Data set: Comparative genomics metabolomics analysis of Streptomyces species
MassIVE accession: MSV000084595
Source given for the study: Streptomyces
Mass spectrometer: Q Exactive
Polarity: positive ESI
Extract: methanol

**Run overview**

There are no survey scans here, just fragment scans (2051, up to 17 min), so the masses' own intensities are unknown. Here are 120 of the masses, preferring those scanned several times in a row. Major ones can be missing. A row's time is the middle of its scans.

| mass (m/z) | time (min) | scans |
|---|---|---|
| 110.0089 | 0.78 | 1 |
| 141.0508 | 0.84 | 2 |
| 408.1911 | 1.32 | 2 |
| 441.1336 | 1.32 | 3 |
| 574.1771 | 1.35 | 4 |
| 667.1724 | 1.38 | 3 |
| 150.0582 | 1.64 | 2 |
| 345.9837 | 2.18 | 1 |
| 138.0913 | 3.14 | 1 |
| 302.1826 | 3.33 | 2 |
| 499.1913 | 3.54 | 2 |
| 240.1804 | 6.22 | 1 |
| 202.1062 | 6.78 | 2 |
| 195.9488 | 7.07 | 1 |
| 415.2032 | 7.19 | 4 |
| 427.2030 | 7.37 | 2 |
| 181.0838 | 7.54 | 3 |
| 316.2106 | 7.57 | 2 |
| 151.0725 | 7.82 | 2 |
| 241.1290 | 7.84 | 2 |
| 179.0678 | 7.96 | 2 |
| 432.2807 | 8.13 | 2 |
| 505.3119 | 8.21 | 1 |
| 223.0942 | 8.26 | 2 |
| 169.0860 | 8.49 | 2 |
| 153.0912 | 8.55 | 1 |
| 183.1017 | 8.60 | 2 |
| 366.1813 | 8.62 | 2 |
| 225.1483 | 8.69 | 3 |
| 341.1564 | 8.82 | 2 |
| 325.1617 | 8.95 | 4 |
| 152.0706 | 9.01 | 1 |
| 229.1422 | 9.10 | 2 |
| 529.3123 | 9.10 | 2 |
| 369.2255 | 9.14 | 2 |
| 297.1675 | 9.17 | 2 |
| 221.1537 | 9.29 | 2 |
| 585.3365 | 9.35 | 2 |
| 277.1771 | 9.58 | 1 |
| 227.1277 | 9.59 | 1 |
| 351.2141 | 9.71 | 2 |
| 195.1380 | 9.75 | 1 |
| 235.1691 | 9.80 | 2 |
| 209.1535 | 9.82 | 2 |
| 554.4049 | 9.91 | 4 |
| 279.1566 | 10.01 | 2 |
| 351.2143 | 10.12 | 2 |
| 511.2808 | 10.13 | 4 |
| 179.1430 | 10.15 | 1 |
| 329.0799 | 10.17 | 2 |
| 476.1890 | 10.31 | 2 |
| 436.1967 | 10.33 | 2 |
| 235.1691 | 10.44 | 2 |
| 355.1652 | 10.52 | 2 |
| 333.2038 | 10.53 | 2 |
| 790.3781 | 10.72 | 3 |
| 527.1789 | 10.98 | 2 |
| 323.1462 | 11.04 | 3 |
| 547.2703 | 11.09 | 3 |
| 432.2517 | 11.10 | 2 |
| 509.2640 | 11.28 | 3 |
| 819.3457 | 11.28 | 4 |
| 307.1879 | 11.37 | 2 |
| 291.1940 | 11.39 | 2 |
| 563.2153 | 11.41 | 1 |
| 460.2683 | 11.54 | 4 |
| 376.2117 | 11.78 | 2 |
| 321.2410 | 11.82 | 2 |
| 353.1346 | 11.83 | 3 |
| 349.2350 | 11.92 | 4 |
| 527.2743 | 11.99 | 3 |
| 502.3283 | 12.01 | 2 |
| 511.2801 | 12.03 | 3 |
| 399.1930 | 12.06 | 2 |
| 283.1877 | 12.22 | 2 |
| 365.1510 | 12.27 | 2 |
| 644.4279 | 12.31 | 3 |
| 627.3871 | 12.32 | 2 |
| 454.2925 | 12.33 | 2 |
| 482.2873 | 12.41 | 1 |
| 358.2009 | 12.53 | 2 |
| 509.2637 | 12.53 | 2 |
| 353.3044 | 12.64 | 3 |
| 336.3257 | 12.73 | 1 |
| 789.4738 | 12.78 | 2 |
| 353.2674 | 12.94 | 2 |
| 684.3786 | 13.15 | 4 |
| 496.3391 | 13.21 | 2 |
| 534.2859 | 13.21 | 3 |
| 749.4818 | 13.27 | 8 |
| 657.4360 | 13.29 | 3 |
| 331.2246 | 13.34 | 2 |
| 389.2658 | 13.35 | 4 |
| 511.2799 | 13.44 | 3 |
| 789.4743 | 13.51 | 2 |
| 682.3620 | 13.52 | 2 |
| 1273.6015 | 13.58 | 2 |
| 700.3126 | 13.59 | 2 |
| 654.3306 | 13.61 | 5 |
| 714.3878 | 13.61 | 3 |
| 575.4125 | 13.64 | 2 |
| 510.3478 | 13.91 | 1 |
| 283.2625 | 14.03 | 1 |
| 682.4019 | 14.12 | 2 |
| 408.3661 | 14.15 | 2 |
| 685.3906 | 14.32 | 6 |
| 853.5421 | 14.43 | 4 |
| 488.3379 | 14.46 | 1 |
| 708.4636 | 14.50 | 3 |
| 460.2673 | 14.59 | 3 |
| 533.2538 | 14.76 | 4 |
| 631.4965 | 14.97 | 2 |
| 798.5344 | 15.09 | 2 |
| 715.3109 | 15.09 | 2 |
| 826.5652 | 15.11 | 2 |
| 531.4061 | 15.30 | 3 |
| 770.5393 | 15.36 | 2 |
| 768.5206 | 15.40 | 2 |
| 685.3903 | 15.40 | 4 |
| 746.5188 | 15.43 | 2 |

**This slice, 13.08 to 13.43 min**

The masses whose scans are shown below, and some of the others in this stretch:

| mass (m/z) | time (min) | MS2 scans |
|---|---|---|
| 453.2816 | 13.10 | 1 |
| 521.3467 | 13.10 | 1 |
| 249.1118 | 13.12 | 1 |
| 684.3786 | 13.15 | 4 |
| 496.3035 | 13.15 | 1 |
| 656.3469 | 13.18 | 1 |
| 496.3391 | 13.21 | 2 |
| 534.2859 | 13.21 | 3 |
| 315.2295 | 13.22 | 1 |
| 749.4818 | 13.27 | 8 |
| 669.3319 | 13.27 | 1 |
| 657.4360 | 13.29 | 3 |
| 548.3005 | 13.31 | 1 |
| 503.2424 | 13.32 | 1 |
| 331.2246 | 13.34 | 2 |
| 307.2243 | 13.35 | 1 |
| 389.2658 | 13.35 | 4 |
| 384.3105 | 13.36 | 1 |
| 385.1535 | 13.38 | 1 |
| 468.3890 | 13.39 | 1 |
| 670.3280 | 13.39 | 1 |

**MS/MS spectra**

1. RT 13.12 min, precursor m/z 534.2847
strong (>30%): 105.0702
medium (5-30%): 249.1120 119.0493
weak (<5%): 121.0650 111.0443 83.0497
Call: Candidate ion formulas, none certain: C32H40NO6+, score 0.83. If C32H40NO6+: fragments: 249.1120 C14H17O4+, 119.0493 C8H7O+, 105.0702 C8H9+. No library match.

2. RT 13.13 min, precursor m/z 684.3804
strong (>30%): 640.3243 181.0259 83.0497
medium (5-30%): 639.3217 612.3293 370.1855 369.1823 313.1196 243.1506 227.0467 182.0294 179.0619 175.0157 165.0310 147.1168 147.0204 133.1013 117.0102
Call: By mass alone: 147.1168 C11H15+, 133.1013 C10H13+, 83.0497 C5H7O+. No formula scored well. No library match.

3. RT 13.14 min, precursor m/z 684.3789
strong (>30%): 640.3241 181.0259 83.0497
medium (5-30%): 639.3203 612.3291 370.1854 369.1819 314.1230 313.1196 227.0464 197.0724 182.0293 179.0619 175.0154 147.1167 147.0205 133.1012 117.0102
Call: By mass alone: 147.1167 C11H15+, 133.1012 C10H13+, 83.0497 C5H7O+. No formula scored well. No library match.

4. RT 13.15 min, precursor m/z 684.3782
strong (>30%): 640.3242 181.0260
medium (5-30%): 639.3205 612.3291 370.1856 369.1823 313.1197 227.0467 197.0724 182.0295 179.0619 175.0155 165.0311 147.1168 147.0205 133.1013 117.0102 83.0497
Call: By mass alone: 147.1168 C11H15+, 133.1013 C10H13+, 83.0497 C5H7O+. No formula scored well. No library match.

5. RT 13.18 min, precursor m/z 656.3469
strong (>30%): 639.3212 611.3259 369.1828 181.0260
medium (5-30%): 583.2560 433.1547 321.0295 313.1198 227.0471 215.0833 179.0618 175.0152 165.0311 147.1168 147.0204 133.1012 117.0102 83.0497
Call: Mass differences fit NH3 to 639.3212, CH3NO to 611.3259. By mass alone: 147.1168 C11H15+, 133.1012 C10H13+, 83.0497 C5H7O+. No formula scored well. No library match.

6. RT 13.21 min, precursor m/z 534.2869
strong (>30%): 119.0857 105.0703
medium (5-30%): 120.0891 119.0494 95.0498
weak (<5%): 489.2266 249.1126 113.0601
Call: By mass alone: 119.0857 C9H11+, 105.0703 C8H9+, 95.0498 C6H7O+. No formula scored well. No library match.

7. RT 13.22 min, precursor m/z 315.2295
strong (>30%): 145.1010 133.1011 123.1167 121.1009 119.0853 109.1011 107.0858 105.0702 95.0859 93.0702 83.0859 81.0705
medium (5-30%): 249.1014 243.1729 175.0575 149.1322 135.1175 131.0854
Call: By mass alone: 135.1175 C10H15+, 133.1011 C10H13+, 123.1167 C9H15+, 121.1009 C9H13+, 119.0853 C9H11+, 109.1011 C8H13+, 107.0858 C8H11+, 105.0702 C8H9+, 95.0859 C7H11+, 93.0702 C7H9+, 83.0859 C6H11+, 81.0705 C6H9+. No formula scored well. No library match.

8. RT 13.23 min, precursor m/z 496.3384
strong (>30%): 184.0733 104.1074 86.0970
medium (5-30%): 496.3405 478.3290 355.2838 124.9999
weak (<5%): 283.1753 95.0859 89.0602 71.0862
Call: lysophosphatidylcholine; LPC 16:0; C24H50NO7P; [M+H]+.
Peak assignments: m/z 496.3405 C24H51NO7P+ precursor; m/z 478.3290 C24H49NO6P+ (loss of H2O); m/z 355.2838 C21H39O4+; m/z 184.0733 C5H15NO4P+; m/z 124.9999 C2H6O4P+; m/z 104.1074 C5H14NO+; m/z 86.0970 C5H12N+

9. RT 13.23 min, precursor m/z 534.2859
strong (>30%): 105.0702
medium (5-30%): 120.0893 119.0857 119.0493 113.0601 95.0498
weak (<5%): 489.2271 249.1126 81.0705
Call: By mass alone: 119.0857 C9H11+, 113.0601 C6H9O2+, 105.0702 C8H9+, 95.0498 C6H7O+. Candidate ion formulas, none certain: C32H40NO6+, score 0.37. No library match.

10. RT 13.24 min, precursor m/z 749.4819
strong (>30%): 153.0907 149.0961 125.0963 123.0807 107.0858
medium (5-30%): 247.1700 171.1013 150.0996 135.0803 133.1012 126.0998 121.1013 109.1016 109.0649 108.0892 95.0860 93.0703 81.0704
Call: The ion is C42H69O11+. Estimated probability 0.96.
Peak assignments: m/z 247.1700 C16H23O2+; m/z 171.1013 C9H15O3+; m/z 153.0907 C9H13O2+; m/z 149.0961 C10H13O+; m/z 135.0803 C9H11O+; m/z 133.1012 C10H13+; m/z 125.0963 C8H13O+; m/z 123.0807 C8H11O+; m/z 121.1013 C9H13+; m/z 109.1016 C8H13+; m/z 109.0649 C7H9O+; m/z 107.0858 C8H11+; m/z 95.0860 C7H11+; m/z 93.0703 C7H9+; m/z 81.0704 C6H9+

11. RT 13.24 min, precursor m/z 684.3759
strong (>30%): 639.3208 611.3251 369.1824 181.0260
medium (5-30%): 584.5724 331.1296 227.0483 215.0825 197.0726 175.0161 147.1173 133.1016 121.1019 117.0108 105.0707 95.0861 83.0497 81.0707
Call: Mass differences fit C2H7N to 639.3208. By mass alone: 147.1173 C11H15+, 133.1016 C10H13+, 121.1019 C9H13+, 105.0707 C8H9+, 95.0861 C7H11+, 83.0497 C5H7O+. No formula scored well. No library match.

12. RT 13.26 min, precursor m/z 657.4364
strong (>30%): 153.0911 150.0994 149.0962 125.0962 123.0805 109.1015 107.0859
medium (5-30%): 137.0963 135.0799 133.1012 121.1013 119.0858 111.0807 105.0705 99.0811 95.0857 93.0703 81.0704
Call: [M+H]+ of C39H60O8; a weak lead is C=CC=CCCC1OC2CCC3(C)OC4C(O)CC5(C)OC(CCC=C(C)C(C)=CC=O)C(C)CC5OC4CC3OC2CCC1(C)O or something close to it. Estimated probability 0.51.
Peak assignments: m/z 153.0911 C9H13O2+; m/z 149.0962 C10H13O+; m/z 137.0963 C9H13O+; m/z 135.0799 C9H11O+; m/z 133.1012 C10H13+; m/z 125.0962 C8H13O+; m/z 123.0805 C8H11O+; m/z 121.1013 C9H13+; m/z 119.0858 C9H11+; m/z 111.0807 C7H11O+; m/z 109.1015 C8H13+; m/z 107.0859 C8H11+; m/z 105.0705 C8H9+; m/z 99.0811 C6H11O+; m/z 95.0857 C7H11+; m/z 93.0703 C7H9+; m/z 81.0704 C6H9+
Possible structures for C39H60O8 [M+H]+ (probability): C=CC=CCCC1OC2CCC3(C)OC4C(O)CC5(C)OC(CCC=C(C)C(C)=CC=O)C(C)CC5OC4CC3OC2CCC1(C)O 17%; C=CC=CCCC1CC(C)(O)CC2OC3CC4OC5CC(C)C(CCC=C(C)C(C)=CC=O)OC5(C)CC(O)C4OC3(C)CCC2O1 10%; something else 73%

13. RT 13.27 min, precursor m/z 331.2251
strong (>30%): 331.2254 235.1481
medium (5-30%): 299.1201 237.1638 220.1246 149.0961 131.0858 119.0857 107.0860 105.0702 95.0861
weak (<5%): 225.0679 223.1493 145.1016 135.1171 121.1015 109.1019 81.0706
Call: Ion formula probably C19H32NaO3+. Another ion of the same compound would help confirm this.

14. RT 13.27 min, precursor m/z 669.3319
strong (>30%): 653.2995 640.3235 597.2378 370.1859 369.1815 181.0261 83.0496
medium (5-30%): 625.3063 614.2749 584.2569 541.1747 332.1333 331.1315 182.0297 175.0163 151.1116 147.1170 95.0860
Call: By mass alone: 147.1170 C11H15+, 95.0860 C7H11+, 83.0496 C5H7O+. Candidate ion formulas, none certain: C41H46N2NaO5+, score 0.15. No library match.

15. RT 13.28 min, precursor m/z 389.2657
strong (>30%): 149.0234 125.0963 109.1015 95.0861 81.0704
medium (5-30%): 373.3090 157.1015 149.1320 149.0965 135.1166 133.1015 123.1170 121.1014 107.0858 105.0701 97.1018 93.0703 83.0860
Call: Ion formula probably C22H38NaO4+. Another ion of the same compound would help confirm this. Estimated probability 0.58.
Peak assignments: m/z 157.1015 C12H13+; m/z 149.1320 C11H17+; m/z 149.0965 C10H13O+; m/z 135.1166 C10H15+; m/z 133.1015 C10H13+; m/z 125.0963 C8H13O+; m/z 123.1170 C9H15+; m/z 121.1014 C9H13+; m/z 109.1015 C8H13+; m/z 107.0858 C8H11+; m/z 105.0701 C8H9+; m/z 97.1018 C7H13+; m/z 95.0861 C7H11+; m/z 93.0703 C7H9+; m/z 83.0860 C6H11+; m/z 81.0704 C6H9+

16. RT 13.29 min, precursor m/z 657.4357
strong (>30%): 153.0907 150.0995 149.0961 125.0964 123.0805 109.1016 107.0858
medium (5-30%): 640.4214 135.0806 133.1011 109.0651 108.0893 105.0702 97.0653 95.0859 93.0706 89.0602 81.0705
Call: [M+H]+ of C39H60O8; a weak lead is C=CC=CCCC1OC2CCC3(C)OC4C(O)CC5(C)OC(CCC=C(C)C(C)=CC=O)C(C)CC5OC4CC3OC2CCC1(C)O or something close to it. Estimated probability 0.51.
Peak assignments: m/z 153.0907 C9H13O2+; m/z 149.0961 C10H13O+; m/z 135.0806 C9H11O+; m/z 133.1011 C10H13+; m/z 125.0964 C8H13O+; m/z 123.0805 C8H11O+; m/z 109.1016 C8H13+; m/z 109.0651 C7H9O+; m/z 107.0858 C8H11+; m/z 105.0702 C8H9+; m/z 97.0653 C6H9O+; m/z 95.0859 C7H11+; m/z 93.0706 C7H9+; m/z 81.0705 C6H9+
Possible structures for C39H60O8 [M+H]+ (probability): C=CC=CCCC1OC2CCC3(C)OC4C(O)CC5(C)OC(CCC=C(C)C(C)=CC=O)C(C)CC5OC4CC3OC2CCC1(C)O 17%; C=CC=CCCC1CC(C)(O)CC2OC3CC4OC5CC(C)C(CCC=C(C)C(C)=CC=O)OC5(C)CC(O)C4OC3(C)CCC2O1 10%; something else 73%

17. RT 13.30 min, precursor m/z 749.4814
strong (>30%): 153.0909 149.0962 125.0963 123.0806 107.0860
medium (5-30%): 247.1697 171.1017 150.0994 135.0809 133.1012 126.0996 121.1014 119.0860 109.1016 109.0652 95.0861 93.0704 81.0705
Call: The ion is C42H69O11+. Estimated probability 0.96.
Peak assignments: m/z 247.1697 C16H23O2+; m/z 171.1017 C9H15O3+; m/z 153.0909 C9H13O2+; m/z 149.0962 C10H13O+; m/z 135.0809 C9H11O+; m/z 133.1012 C10H13+; m/z 125.0963 C8H13O+; m/z 123.0806 C8H11O+; m/z 121.1014 C9H13+; m/z 119.0860 C9H11+; m/z 109.1016 C8H13+; m/z 109.0652 C7H9O+; m/z 107.0860 C8H11+; m/z 95.0861 C7H11+; m/z 93.0704 C7H9+; m/z 81.0705 C6H9+

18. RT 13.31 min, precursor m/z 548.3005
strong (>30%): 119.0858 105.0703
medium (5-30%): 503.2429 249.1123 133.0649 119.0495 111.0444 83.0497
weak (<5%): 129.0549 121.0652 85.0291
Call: Ion formula probably C33H42NO6+. Estimated probability 0.63.
Peak assignments: m/z 503.2429 C31H35O6+ (loss of C2H7N); m/z 249.1123 C14H17O4+; m/z 133.0649 C9H9O+; m/z 121.0652 C8H9O+; m/z 119.0858 C9H11+; m/z 119.0495 C8H7O+; m/z 111.0444 C6H7O2+; m/z 105.0703 C8H9+; m/z 83.0497 C5H7O+

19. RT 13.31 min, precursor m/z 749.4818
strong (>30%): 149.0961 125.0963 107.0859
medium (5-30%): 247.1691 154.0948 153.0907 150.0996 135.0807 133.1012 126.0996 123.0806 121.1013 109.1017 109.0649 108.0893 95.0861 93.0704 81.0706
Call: The ion is C42H69O11+. Estimated probability 0.96.
Peak assignments: m/z 247.1691 C16H23O2+; m/z 153.0907 C9H13O2+; m/z 149.0961 C10H13O+; m/z 135.0807 C9H11O+; m/z 133.1012 C10H13+; m/z 125.0963 C8H13O+; m/z 123.0806 C8H11O+; m/z 121.1013 C9H13+; m/z 109.1017 C8H13+; m/z 109.0649 C7H9O+; m/z 107.0859 C8H11+; m/z 95.0861 C7H11+; m/z 93.0704 C7H9+; m/z 81.0706 C6H9+

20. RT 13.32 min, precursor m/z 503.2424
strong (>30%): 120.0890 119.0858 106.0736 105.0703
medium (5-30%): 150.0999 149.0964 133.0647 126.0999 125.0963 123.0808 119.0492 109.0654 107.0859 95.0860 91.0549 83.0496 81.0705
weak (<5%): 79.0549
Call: By mass alone: 149.0964 C10H13O+, 125.0963 C8H13O+, 123.0808 C8H11O+, 119.0858 C9H11+, 109.0654 C7H9O+, 107.0859 C8H11+, 105.0703 C8H9+, 95.0860 C7H11+, 91.0549 C7H7+, 83.0496 C5H7O+, 81.0705 C6H9+. Candidate ion formulas, none certain: C23H39N2O8S+, score 0.42. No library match.

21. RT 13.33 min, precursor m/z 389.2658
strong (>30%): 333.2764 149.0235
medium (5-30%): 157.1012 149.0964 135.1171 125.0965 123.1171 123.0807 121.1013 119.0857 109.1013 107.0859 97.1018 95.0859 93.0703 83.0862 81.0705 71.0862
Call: C22H38NaO4+; most likely C22H38O4 as [M+Na]+. No structure assigned. Another ion of the same compound would help confirm this. Estimated probability 0.86.
Peak assignments: m/z 333.2764 C20H38NaO2+ (loss of C2O2); m/z 157.1012 C12H13+; m/z 149.0964 C10H13O+; m/z 135.1171 C10H15+; m/z 125.0965 C8H13O+; m/z 123.1171 C9H15+; m/z 123.0807 C8H11O+; m/z 121.1013 C9H13+; m/z 119.0857 C9H11+; m/z 109.1013 C8H13+; m/z 107.0859 C8H11+; m/z 97.1018 C7H13+; m/z 95.0859 C7H11+; m/z 93.0703 C7H9+; m/z 83.0862 C6H11+; m/z 81.0705 C6H9+; m/z 71.0862 C5H11+

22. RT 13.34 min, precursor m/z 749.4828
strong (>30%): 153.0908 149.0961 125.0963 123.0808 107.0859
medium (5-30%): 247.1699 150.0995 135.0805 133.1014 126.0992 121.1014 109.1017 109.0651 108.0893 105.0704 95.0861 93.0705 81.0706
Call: The ion is C42H69O11+. Estimated probability 0.96.
Peak assignments: m/z 247.1699 C16H23O2+; m/z 153.0908 C9H13O2+; m/z 149.0961 C10H13O+; m/z 135.0805 C9H11O+; m/z 133.1014 C10H13+; m/z 125.0963 C8H13O+; m/z 123.0808 C8H11O+; m/z 121.1014 C9H13+; m/z 109.1017 C8H13+; m/z 109.0651 C7H9O+; m/z 107.0859 C8H11+; m/z 105.0704 C8H9+; m/z 95.0861 C7H11+; m/z 93.0705 C7H9+; m/z 81.0706 C6H9+

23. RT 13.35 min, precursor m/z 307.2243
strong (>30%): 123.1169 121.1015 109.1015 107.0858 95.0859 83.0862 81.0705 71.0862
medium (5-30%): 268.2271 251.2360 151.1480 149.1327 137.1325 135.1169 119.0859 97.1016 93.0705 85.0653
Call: By mass alone: 151.1480 C11H19+, 137.1325 C10H17+, 123.1169 C9H15+, 109.1015 C8H13+, 107.0858 C8H11+, 97.1016 C7H13+, 95.0859 C7H11+, 93.0705 C7H9+, 85.0653 C5H9O+, 83.0862 C6H11+, 81.0705 C6H9+, 71.0862 C5H11+. No formula scored well. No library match.

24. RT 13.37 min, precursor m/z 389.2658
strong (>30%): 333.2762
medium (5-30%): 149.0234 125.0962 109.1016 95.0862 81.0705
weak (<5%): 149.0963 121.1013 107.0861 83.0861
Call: C22H38NaO4+; most likely C22H38O4 as [M+Na]+. No structure assigned. Another ion of the same compound would help confirm this. Estimated probability 0.90.
Peak assignments: m/z 333.2762 C20H38NaO2+ (loss of C2O2); m/z 125.0962 C8H13O+; m/z 109.1016 C8H13+; m/z 107.0861 C8H11+; m/z 95.0862 C7H11+; m/z 81.0705 C6H9+

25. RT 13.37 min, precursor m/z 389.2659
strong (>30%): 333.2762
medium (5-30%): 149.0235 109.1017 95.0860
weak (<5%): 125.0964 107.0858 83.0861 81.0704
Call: C22H38NaO4+; most likely C22H38O4 as [M+Na]+. No structure assigned. Another ion of the same compound would help confirm this. Estimated probability 0.90.
Peak assignments: m/z 333.2762 C20H38NaO2+ (loss of C2O2); m/z 125.0964 C8H13O+; m/z 109.1017 C8H13+; m/z 107.0858 C8H11+; m/z 95.0860 C7H11+; m/z 81.0704 C6H9+

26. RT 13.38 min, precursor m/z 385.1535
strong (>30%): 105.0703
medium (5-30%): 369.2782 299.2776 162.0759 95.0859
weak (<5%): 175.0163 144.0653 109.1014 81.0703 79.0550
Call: By mass alone: 105.0703 C8H9+, 95.0859 C7H11+. No formula scored well. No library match.

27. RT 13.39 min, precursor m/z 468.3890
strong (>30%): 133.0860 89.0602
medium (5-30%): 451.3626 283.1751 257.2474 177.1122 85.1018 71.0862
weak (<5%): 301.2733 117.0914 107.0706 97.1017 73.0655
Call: [M+NH4]+ of C24H50O7; a weak lead is Hexaethylene glycol monododecyl ether, CCCCCCCCCCCCOCCOCCOCCOCCOCCOCCO or something close to it. Estimated probability 0.56. Likely class: Organooxygen compounds.
Peak assignments: m/z 451.3626 C24H51O7+ (loss of NH3); m/z 283.1751 C12H27O7+ (loss of C12H27N); m/z 257.2474 C16H33O2+; m/z 107.0706 C4H11O3+; m/z 97.1017 C7H13+; m/z 85.1018 C6H13+; m/z 73.0655 C4H9O+; m/z 71.0862 C5H11+

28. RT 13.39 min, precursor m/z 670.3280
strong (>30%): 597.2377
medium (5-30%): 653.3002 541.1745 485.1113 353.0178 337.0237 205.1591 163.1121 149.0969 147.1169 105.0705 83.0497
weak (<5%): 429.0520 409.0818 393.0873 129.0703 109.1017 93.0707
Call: By mass alone: 163.1121 C11H15O+, 149.0969 C10H13O+, 147.1169 C11H15+, 105.0705 C8H9+, 83.0497 C5H7O+. No formula scored well. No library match.

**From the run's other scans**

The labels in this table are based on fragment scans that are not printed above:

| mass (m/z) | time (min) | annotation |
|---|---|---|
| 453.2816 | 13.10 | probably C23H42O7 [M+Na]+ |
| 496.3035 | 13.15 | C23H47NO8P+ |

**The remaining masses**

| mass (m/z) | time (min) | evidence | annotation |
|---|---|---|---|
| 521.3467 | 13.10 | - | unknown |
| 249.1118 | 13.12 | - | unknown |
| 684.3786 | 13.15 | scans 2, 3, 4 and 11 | unknown |
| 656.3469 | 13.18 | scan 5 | unknown |
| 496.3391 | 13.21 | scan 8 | LPC 16:0, C24H50NO7P [M+H]+ |
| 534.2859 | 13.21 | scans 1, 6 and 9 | unknown |
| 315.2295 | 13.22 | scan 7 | unknown |
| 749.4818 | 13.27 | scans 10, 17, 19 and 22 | C42H69O11+ |
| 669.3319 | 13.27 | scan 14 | unknown |
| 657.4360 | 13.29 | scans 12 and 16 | tentatively C=CC=CCCC1OC2CCC3(C)OC4C(O)CC5(C)OC(CCC=C(C)C(C)=CC=O)C(C)CC5OC4CC3OC2CCC1(C)O or an isomer, C39H60O8 [M+H]+ |
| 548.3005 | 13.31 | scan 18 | tentatively C33H42NO6+ |
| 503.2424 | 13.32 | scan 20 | unknown |
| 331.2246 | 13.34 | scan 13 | tentatively C19H32NaO3+ |
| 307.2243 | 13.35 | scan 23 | unknown |
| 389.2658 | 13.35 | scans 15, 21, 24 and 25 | probably C22H38O4 [M+Na]+ |
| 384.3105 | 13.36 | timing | probably [M+NH4]+ of the molecule that gives 389.2658 (C22H38O4) |
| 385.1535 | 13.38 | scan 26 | unknown |
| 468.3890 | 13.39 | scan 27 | tentatively Hexaethylene glycol monododecyl ether or an isomer, C24H50O7 [M+NH4]+, usually a lab contaminant |
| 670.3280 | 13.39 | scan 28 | unknown |

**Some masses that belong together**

- At 13.35 min, 2 masses probably come from one molecule, C22H38O4: 389.2658 [M+Na]+ and 384.3105 [M+NH4]+.